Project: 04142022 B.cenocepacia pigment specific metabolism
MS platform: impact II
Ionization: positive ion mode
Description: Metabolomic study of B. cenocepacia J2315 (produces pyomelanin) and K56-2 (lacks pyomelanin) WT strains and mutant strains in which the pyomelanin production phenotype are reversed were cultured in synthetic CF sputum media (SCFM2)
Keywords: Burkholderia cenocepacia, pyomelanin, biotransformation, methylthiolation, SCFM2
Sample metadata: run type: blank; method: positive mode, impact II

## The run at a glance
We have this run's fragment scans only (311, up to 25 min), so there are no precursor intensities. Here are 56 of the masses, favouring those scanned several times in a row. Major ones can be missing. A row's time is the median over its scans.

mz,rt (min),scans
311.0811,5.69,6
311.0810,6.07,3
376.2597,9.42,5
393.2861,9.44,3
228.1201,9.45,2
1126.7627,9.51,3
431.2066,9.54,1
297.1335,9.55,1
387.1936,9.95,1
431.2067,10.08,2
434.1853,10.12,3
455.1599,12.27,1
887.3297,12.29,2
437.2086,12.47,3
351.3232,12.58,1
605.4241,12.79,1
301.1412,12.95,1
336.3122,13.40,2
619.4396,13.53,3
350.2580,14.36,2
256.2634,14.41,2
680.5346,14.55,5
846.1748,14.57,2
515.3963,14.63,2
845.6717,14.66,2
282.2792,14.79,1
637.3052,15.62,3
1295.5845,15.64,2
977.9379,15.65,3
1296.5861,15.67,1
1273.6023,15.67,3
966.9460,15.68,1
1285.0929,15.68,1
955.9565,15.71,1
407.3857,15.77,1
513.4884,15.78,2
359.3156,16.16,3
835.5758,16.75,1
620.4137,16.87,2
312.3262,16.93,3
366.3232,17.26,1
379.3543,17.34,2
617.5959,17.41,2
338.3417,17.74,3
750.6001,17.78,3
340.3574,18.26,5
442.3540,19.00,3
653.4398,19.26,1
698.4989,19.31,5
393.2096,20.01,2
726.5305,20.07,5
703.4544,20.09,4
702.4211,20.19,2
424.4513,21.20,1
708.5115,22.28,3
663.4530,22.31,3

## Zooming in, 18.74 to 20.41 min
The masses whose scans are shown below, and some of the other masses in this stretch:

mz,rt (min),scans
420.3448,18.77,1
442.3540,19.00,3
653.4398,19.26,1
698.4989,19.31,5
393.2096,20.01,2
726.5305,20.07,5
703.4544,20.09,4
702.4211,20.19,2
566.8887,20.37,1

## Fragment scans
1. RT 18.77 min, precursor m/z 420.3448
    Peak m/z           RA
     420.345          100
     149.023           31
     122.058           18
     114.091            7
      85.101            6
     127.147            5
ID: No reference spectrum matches. Formula: undetermined. By mass alone: 127.147 C9H19+, 85.101 C6H13+.

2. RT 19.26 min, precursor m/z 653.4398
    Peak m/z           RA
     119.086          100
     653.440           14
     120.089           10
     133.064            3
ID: Tentative composition C40H61O7+. Another ion of the same compound would help confirm this.
Peak assignments:
  m/z 119.086 C9H11+
  m/z 653.440 C40H61O7+ (precursor)

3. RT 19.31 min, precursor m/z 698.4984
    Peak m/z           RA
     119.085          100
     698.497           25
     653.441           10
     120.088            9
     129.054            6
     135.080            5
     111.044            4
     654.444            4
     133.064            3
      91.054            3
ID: Tentative composition C42H68NO7+. This scan alone may not settle the call.
Ranked candidates for C42H64O7 [M+NH4]+:
  0.21 CCCCCCCCCCCCCCCCCC(=O)OCC(O)C1OC(c2ccc(C)c(C)c2)OC2COC(c3ccc(C)c(C)c3)OC21
  0.79 not listed
Peak assignments:
  m/z 111.044 C6H7O2+
  m/z 119.085 C9H11+
  m/z 129.054 C6H9O3+
  m/z 135.080 C9H11O+
  m/z 653.441 C40H61O7+ (C2H7N lost)
  m/z 698.497 C42H68NO7+ (precursor)

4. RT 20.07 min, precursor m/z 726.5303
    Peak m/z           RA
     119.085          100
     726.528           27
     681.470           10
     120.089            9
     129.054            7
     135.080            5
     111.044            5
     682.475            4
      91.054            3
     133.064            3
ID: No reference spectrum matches. Formula: undetermined. Neutral losses: C2H7N to 681.470. By mass alone: 119.085 C9H11+.

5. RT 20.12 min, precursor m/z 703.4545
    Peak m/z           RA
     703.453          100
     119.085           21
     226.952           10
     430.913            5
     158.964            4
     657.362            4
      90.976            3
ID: Tentative composition C42H64NaO7+. Another ion of the same compound would help confirm this.

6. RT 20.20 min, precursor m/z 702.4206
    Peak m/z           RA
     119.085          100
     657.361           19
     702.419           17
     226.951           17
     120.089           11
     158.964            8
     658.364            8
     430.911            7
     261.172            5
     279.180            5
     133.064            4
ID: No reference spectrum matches. Formula: undetermined. Neutral losses: C2H7N to 657.361. By mass alone: 119.085 C9H11+.

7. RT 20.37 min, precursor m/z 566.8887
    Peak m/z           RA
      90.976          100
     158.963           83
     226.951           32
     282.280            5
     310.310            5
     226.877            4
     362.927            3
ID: Likely salt cluster ion.

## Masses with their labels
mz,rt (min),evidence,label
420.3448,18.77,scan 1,unlabelled
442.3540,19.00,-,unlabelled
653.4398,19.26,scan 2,tentatively C40H61O7+
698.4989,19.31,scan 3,tentatively C42H68NO7+
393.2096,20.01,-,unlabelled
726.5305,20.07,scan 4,unlabelled
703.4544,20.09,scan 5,tentatively C42H64NaO7+
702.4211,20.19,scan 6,unlabelled
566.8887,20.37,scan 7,probably a salt cluster ion